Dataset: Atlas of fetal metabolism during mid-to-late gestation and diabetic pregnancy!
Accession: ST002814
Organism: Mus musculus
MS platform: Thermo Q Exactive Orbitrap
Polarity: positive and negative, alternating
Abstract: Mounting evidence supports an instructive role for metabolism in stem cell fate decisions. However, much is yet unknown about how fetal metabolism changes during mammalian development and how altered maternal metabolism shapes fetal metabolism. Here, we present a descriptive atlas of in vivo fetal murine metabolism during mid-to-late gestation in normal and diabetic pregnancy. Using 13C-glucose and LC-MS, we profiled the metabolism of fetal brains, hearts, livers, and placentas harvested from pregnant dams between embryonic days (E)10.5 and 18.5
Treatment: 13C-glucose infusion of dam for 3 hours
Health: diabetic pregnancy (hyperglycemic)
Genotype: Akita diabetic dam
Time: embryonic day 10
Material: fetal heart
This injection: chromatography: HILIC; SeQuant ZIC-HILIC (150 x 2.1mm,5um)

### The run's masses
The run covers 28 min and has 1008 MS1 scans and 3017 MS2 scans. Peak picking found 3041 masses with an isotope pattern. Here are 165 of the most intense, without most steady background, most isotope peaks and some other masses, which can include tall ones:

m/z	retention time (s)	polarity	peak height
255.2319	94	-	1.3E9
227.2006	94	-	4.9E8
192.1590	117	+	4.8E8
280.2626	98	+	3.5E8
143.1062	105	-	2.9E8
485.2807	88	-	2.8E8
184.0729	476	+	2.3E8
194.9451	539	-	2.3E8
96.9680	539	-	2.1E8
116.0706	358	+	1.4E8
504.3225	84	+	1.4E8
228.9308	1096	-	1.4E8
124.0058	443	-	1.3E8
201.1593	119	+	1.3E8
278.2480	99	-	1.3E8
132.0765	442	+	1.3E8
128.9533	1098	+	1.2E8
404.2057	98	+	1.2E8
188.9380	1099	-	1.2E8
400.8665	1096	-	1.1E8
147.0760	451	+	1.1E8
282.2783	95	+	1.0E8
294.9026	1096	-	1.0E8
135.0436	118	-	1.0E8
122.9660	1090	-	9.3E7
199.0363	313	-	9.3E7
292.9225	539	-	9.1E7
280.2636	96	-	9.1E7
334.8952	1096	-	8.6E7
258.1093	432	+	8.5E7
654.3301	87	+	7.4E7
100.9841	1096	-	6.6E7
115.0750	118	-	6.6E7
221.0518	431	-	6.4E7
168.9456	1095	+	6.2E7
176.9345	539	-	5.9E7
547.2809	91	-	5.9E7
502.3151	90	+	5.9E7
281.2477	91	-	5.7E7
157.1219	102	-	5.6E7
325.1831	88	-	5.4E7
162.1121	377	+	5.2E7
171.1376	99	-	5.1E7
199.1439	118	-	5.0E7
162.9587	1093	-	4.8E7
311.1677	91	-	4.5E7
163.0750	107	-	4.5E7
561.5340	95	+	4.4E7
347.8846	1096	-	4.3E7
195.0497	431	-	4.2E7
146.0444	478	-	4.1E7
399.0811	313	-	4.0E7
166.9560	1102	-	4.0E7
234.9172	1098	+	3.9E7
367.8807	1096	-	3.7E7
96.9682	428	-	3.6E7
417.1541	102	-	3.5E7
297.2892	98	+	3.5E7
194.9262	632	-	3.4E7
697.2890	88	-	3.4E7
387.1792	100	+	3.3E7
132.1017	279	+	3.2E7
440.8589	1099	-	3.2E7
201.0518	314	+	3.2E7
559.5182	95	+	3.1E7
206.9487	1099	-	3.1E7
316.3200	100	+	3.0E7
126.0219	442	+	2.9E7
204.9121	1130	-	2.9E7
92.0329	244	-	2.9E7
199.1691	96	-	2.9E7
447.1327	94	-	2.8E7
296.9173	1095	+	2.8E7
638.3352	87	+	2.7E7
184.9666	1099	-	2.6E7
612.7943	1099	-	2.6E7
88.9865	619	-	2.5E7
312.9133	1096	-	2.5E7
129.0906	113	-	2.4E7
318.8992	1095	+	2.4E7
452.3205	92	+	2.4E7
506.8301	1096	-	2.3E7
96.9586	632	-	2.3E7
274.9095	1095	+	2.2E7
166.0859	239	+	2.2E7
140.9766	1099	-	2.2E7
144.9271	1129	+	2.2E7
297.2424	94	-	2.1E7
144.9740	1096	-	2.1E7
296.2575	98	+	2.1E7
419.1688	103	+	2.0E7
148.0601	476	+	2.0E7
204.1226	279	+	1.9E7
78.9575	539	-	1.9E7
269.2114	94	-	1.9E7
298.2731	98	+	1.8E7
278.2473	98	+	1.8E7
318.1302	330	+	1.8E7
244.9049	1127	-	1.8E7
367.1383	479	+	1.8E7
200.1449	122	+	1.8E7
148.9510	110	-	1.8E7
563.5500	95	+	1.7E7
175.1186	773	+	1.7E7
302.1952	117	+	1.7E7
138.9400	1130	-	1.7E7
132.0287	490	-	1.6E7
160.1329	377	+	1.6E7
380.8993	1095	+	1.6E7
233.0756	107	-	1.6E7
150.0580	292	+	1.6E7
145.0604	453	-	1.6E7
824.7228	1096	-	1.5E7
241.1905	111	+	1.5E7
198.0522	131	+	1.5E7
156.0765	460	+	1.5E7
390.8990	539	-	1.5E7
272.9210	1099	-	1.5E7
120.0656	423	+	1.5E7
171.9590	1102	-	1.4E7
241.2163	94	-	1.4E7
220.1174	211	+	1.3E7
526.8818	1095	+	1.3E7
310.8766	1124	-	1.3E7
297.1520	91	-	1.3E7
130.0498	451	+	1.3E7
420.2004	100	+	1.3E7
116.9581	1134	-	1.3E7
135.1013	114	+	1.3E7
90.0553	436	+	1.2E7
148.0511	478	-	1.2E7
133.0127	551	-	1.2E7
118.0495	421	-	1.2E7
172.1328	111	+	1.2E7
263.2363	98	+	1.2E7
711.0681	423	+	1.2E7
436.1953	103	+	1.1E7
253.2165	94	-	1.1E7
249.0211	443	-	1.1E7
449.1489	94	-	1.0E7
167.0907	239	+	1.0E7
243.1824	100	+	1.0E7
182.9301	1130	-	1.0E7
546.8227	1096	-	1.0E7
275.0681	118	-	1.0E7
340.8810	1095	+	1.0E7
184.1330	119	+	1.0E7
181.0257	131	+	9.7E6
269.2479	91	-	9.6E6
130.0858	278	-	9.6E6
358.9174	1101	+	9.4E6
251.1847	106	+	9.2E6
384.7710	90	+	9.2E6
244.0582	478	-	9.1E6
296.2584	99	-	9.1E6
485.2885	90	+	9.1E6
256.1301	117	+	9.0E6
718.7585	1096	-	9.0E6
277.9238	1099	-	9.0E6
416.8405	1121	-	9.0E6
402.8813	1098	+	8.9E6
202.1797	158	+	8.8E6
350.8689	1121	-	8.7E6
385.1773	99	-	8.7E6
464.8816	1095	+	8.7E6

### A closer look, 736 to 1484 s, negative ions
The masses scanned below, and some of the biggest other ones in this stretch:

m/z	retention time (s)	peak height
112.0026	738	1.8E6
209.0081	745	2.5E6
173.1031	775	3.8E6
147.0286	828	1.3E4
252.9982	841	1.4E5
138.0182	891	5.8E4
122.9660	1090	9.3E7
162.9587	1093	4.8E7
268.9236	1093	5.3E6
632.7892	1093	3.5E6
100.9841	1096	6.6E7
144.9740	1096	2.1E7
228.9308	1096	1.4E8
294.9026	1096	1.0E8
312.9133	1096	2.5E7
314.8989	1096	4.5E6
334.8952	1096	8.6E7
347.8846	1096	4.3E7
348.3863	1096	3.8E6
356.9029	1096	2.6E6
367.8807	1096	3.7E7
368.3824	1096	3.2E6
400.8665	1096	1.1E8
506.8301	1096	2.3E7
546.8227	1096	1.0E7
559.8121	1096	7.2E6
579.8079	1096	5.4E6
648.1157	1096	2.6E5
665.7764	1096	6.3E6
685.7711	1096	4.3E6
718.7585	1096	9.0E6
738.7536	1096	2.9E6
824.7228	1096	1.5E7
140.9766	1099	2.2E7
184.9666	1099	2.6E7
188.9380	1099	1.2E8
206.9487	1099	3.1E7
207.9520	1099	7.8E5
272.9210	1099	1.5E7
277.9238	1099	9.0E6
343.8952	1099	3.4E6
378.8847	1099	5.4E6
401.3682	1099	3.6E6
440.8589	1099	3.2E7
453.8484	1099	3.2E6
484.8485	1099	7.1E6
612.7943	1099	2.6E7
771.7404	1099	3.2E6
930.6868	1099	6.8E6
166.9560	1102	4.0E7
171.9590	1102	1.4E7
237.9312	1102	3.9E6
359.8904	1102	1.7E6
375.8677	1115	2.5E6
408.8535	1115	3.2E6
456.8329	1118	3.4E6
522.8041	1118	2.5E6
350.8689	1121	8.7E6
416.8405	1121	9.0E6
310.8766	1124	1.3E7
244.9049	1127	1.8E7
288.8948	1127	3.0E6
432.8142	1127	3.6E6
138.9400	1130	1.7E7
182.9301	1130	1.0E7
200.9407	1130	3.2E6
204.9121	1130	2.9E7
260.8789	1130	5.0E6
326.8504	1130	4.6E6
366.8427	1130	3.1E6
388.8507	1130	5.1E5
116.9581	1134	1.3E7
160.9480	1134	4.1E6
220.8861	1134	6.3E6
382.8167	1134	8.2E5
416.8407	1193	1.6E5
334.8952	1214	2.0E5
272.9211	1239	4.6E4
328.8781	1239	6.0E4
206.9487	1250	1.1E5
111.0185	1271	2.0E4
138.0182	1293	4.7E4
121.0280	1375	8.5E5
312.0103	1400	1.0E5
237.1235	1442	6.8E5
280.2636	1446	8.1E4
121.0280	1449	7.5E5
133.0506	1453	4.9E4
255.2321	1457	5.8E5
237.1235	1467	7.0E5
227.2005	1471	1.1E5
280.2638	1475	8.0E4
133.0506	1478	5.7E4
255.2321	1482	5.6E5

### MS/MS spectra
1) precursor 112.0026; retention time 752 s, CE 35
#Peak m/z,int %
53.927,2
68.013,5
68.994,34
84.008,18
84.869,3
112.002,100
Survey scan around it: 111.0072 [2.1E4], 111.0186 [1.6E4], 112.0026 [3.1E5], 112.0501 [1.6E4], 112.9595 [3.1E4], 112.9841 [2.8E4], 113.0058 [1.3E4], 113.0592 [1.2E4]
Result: Mass differences fit CO to 84.008, CO2 to 68.013. No confident formula. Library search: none.

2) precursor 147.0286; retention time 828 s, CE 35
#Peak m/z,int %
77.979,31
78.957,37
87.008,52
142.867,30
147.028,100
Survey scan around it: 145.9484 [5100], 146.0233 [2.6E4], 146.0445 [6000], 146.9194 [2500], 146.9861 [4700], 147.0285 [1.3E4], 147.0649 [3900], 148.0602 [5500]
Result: Likely inorganic or metal-containing ion. Estimated probability 0.65. The spectrum may be mixed.

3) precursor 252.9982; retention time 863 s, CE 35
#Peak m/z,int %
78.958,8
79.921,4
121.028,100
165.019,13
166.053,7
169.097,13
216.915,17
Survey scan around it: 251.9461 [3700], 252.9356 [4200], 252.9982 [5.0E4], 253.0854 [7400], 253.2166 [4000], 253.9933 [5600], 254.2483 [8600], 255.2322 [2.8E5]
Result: Likely Pyromellitic acid, O=C(O)c1cc(C(=O)O)c(C(=O)O)cc1C(=O)O (C10H6O8, [M-H]-). Much of the strong signal is not assigned to this ion.

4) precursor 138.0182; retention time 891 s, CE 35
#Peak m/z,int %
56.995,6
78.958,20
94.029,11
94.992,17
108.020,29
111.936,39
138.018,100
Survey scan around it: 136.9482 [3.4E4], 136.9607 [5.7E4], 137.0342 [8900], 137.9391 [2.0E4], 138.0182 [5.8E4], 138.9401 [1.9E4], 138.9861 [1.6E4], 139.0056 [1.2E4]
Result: Mass differences fit CO2 to 94.029. Low-mass fragments fit 108.020 C4H2N3O-. No confident formula. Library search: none.

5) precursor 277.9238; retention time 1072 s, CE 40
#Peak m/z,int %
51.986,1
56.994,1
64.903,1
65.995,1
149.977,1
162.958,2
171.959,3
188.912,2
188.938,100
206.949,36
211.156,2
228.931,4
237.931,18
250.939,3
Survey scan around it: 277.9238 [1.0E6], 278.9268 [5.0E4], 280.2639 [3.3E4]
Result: Likely inorganic or metal-containing ion. Estimated probability 0.80.

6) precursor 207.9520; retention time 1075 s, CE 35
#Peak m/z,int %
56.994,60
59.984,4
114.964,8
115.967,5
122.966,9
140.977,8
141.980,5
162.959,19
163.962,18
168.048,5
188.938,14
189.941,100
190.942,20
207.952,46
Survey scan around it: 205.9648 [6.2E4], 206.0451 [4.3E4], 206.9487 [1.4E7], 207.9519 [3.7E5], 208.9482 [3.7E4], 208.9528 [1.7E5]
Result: Likely inorganic or metal-containing ion. Estimated probability 0.80.

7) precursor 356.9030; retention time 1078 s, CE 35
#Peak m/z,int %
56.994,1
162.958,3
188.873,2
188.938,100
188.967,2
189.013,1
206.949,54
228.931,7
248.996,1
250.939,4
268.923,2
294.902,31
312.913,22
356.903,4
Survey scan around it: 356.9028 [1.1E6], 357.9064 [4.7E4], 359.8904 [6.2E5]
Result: Likely inorganic or metal-containing ion. Estimated probability 0.80.

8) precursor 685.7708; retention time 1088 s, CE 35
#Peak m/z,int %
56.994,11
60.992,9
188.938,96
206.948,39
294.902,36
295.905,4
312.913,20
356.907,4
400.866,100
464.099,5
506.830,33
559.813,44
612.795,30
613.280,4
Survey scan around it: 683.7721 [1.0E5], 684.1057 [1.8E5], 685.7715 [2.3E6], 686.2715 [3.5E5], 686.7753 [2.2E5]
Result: Likely inorganic or metal-containing ion. Estimated probability 0.80.

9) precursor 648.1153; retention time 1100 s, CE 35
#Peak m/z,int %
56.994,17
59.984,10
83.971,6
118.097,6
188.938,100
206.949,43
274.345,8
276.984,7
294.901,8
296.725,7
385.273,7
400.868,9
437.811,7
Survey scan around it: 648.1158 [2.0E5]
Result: Likely inorganic or metal-containing ion. Estimated probability 0.80.

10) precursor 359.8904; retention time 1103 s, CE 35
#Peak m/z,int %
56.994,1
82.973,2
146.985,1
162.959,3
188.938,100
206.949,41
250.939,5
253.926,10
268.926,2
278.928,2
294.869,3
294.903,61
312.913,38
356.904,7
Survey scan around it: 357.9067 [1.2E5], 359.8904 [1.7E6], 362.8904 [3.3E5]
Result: Likely inorganic or metal-containing ion. Estimated probability 0.80.

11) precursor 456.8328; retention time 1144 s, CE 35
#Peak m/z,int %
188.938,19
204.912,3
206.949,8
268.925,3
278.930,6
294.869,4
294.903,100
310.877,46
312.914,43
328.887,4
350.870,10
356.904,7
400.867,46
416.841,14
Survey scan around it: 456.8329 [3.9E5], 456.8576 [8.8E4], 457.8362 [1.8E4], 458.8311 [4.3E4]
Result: Likely inorganic or metal-containing ion. Estimated probability 0.80.

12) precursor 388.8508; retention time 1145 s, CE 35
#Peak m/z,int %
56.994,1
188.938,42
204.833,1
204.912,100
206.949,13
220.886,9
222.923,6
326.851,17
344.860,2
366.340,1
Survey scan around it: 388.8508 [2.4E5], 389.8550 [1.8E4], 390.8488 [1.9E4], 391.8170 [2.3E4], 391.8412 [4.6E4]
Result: Likely inorganic or metal-containing ion. Estimated probability 0.80.

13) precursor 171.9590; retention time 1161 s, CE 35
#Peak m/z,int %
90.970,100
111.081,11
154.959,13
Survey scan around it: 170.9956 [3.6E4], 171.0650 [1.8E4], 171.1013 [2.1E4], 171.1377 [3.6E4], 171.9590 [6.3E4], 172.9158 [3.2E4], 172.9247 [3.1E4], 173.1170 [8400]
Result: Likely inorganic or metal-containing ion. Estimated probability 0.80.

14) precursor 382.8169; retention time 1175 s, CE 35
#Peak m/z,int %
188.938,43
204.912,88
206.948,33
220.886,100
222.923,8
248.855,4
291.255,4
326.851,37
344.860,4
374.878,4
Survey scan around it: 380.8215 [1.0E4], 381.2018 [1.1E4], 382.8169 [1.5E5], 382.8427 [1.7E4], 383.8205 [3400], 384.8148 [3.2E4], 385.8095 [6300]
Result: Likely inorganic or metal-containing ion. Estimated probability 0.80.

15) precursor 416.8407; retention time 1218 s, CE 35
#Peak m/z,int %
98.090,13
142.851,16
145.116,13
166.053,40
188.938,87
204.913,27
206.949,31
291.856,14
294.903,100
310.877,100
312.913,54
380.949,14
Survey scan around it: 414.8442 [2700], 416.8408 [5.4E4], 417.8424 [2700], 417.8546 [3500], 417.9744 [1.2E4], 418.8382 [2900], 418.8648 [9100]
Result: Likely inorganic or metal-containing ion. Estimated probability 0.80.

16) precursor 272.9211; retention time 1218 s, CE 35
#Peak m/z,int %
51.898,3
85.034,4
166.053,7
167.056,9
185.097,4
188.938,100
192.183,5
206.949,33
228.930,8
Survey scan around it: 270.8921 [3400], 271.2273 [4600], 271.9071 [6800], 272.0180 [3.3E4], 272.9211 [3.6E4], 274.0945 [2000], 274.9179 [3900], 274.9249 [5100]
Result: Likely inorganic or metal-containing ion. Estimated probability 0.80.

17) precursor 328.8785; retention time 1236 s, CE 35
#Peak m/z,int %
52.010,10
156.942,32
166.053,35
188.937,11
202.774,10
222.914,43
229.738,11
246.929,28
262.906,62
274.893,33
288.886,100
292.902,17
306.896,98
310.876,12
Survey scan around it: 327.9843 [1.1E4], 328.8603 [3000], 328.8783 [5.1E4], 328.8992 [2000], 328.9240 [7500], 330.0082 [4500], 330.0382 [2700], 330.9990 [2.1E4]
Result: Likely inorganic or metal-containing ion. Estimated probability 0.80.

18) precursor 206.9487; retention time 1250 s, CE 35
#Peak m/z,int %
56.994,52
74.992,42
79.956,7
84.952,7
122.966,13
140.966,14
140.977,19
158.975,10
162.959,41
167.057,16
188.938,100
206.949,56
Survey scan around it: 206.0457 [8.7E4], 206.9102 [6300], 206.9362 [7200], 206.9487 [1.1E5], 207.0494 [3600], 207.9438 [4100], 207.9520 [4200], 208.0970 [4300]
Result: Mass differences fit H2O to 188.938, CO2 to 162.959. No confident formula. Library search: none.

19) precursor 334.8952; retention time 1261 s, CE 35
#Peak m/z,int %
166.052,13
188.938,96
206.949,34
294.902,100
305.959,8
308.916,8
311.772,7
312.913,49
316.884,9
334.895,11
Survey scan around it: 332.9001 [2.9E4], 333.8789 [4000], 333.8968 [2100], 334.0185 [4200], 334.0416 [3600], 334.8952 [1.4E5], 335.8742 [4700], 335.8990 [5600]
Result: Likely inorganic or metal-containing ion. Estimated probability 0.80.

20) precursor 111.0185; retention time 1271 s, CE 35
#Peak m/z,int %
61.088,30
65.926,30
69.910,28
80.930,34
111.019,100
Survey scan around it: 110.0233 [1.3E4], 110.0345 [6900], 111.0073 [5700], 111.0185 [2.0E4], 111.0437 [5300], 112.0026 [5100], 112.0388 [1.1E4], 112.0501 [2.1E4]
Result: Likely inorganic or metal-containing ion. Estimated probability 0.65.

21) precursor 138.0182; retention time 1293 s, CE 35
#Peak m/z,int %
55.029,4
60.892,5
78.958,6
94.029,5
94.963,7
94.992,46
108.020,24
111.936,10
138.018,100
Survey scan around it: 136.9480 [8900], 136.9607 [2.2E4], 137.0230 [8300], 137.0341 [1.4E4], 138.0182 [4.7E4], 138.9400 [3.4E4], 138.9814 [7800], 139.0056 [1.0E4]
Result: Mass differences fit CO2 to 94.029. Low-mass fragments fit 108.020 C4H2N3O-. No confident formula. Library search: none.

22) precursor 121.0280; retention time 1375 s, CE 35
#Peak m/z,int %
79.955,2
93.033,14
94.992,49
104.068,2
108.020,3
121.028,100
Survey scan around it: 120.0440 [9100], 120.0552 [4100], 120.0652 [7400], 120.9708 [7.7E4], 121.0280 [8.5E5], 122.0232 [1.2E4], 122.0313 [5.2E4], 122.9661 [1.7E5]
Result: Mass differences fit CO to 93.033. Low-mass fragments fit 108.020 C4H2N3O-. No confident formula. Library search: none.

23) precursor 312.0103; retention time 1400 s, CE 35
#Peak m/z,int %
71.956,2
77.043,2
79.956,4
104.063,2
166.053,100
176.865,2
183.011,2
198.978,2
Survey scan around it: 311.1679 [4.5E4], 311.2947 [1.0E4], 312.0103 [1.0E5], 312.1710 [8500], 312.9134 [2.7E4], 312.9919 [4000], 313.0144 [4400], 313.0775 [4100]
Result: Ranked ion formulas (unconfirmed): C11H10N3O4S2- 0.09. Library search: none.

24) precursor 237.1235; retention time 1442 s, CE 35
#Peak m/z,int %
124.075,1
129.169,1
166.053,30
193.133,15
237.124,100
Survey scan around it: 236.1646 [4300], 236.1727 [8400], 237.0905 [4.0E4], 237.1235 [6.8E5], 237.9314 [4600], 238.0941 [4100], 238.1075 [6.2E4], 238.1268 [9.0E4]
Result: Tentative composition C12H17N2O3-.

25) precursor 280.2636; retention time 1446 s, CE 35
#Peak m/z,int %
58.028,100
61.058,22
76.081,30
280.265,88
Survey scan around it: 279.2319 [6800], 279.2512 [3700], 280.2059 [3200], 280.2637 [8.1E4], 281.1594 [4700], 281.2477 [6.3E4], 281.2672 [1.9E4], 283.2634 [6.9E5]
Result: Tentative composition C18H34NO-.

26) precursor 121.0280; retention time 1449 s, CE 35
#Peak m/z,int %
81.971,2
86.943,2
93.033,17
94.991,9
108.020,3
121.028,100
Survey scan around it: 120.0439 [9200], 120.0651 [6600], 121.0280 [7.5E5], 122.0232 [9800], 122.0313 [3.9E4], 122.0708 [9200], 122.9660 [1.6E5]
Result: Mass differences fit CO to 93.033. Low-mass fragments fit 108.020 C4H2N3O-. No confident formula. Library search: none.

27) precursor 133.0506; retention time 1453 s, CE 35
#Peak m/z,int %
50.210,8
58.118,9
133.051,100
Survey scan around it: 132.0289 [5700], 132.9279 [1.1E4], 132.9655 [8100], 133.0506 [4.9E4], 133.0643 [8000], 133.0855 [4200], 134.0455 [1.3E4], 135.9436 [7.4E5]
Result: Tentative composition C5H9O4-. A better scan would help confirm this.

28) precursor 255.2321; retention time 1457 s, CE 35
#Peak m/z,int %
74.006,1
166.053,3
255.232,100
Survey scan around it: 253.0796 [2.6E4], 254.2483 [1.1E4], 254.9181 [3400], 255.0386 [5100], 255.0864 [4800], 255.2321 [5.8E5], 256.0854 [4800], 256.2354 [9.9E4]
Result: Tentative composition C16H31O2-. A better scan would help confirm this.

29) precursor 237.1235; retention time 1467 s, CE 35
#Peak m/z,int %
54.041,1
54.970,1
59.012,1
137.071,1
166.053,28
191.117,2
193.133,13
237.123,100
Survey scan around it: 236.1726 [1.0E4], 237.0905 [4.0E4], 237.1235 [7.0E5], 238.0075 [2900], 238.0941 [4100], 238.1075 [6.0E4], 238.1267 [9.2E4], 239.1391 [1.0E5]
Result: Tentative composition C12H17N2O3-. A better scan would help confirm this.

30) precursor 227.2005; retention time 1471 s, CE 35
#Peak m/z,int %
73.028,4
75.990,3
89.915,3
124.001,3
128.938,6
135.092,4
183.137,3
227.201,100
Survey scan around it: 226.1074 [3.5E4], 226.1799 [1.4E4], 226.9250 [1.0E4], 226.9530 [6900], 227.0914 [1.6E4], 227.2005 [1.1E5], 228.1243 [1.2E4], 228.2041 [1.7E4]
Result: Tentative composition C14H27O2-. A better scan would help confirm this.

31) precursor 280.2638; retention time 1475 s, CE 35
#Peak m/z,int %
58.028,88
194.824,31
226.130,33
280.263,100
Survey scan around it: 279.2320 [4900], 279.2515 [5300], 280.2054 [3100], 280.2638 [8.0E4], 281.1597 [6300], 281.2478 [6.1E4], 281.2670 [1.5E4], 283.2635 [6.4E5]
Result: Tentative composition C18H34NO-. Much of the strong signal is not assigned to this ion.

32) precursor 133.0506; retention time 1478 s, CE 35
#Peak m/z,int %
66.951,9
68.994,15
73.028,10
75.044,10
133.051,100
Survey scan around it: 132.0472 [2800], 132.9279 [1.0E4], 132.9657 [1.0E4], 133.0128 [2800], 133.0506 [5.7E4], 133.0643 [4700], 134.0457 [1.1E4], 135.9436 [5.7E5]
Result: Tentative composition C5H9O4-.

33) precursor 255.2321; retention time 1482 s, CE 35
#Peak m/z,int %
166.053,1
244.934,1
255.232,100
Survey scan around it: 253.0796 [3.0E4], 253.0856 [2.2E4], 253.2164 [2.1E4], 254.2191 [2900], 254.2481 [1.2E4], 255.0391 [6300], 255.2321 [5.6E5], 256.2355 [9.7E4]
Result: The ion is C16H31O2-. A better scan would help confirm this.

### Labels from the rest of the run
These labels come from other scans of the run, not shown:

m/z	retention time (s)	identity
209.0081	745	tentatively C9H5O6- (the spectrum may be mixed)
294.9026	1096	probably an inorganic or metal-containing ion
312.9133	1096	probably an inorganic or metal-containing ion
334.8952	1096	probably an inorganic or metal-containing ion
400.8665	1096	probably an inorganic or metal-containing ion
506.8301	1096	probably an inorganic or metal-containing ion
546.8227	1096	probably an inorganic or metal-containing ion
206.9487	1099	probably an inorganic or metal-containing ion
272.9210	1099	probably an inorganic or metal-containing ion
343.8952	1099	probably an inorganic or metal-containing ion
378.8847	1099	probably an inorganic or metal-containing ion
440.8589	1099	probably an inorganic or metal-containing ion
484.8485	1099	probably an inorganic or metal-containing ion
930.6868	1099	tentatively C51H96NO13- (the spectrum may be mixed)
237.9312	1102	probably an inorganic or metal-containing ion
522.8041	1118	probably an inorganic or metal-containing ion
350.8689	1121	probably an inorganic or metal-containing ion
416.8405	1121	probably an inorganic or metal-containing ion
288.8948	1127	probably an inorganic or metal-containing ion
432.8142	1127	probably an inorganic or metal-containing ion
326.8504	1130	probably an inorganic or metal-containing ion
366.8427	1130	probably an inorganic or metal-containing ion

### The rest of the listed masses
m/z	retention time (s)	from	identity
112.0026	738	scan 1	unknown
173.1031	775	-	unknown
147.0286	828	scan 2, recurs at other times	probably an inorganic or metal-containing ion (perhaps background, or a peak's tail)
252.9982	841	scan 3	likely Pyromellitic acid, C10H6O8 [M-H]- (the spectrum may be mixed)
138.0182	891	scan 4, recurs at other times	unknown (perhaps background, or a peak's tail)
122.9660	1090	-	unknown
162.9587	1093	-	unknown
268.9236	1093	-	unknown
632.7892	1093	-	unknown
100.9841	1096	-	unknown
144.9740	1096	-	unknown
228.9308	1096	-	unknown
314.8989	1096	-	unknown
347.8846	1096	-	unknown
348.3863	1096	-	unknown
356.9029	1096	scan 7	probably an inorganic or metal-containing ion
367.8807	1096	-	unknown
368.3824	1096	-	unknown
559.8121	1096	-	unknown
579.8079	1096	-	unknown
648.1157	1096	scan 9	probably an inorganic or metal-containing ion
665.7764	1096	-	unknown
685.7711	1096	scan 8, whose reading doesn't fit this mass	unknown
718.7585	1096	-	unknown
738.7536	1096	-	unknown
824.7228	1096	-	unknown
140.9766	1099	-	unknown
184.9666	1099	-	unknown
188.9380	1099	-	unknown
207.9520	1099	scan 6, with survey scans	probably an isotope peak of 206.9487
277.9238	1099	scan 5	probably an inorganic or metal-containing ion
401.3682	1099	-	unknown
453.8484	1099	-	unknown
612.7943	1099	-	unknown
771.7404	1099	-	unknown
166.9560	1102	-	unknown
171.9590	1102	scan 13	probably an inorganic or metal-containing ion
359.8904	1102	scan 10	probably an inorganic or metal-containing ion
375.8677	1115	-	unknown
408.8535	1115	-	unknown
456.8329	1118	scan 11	probably an inorganic or metal-containing ion
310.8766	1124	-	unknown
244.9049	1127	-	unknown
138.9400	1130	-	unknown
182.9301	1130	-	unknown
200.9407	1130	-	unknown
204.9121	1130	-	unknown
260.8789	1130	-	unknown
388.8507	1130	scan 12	probably an inorganic or metal-containing ion
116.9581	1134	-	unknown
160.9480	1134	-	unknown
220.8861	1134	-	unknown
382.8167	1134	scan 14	probably an inorganic or metal-containing ion
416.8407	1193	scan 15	probably an inorganic or metal-containing ion
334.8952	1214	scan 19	probably an inorganic or metal-containing ion
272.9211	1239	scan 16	probably an inorganic or metal-containing ion
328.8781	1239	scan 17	probably an inorganic or metal-containing ion
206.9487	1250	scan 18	unknown
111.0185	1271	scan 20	probably an inorganic or metal-containing ion
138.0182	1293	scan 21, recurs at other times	unknown (perhaps background, or a peak's tail)
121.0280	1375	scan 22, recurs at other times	unknown (perhaps background, or a peak's tail)
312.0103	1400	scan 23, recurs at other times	unknown (perhaps background, or a peak's tail)
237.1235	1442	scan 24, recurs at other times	tentatively C12H17N2O3- (perhaps background, or a peak's tail)
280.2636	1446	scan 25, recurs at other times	tentatively C18H34NO- (perhaps background, or a peak's tail)
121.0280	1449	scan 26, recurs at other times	unknown (perhaps background, or a peak's tail)
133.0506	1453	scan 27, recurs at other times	tentatively C5H9O4- (perhaps background, or a peak's tail)
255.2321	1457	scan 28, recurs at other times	tentatively C16H31O2- (perhaps background, or a peak's tail)
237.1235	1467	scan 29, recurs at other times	tentatively C12H17N2O3- (perhaps background, or a peak's tail)
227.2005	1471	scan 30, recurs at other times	tentatively C14H27O2- (perhaps background, or a peak's tail)
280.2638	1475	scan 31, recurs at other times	tentatively C18H34NO- (the spectrum may be mixed) (perhaps background, or a peak's tail)
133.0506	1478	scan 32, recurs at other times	tentatively C5H9O4- (perhaps background, or a peak's tail)
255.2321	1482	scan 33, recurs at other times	probably C16H31O2- (perhaps background, or a peak's tail)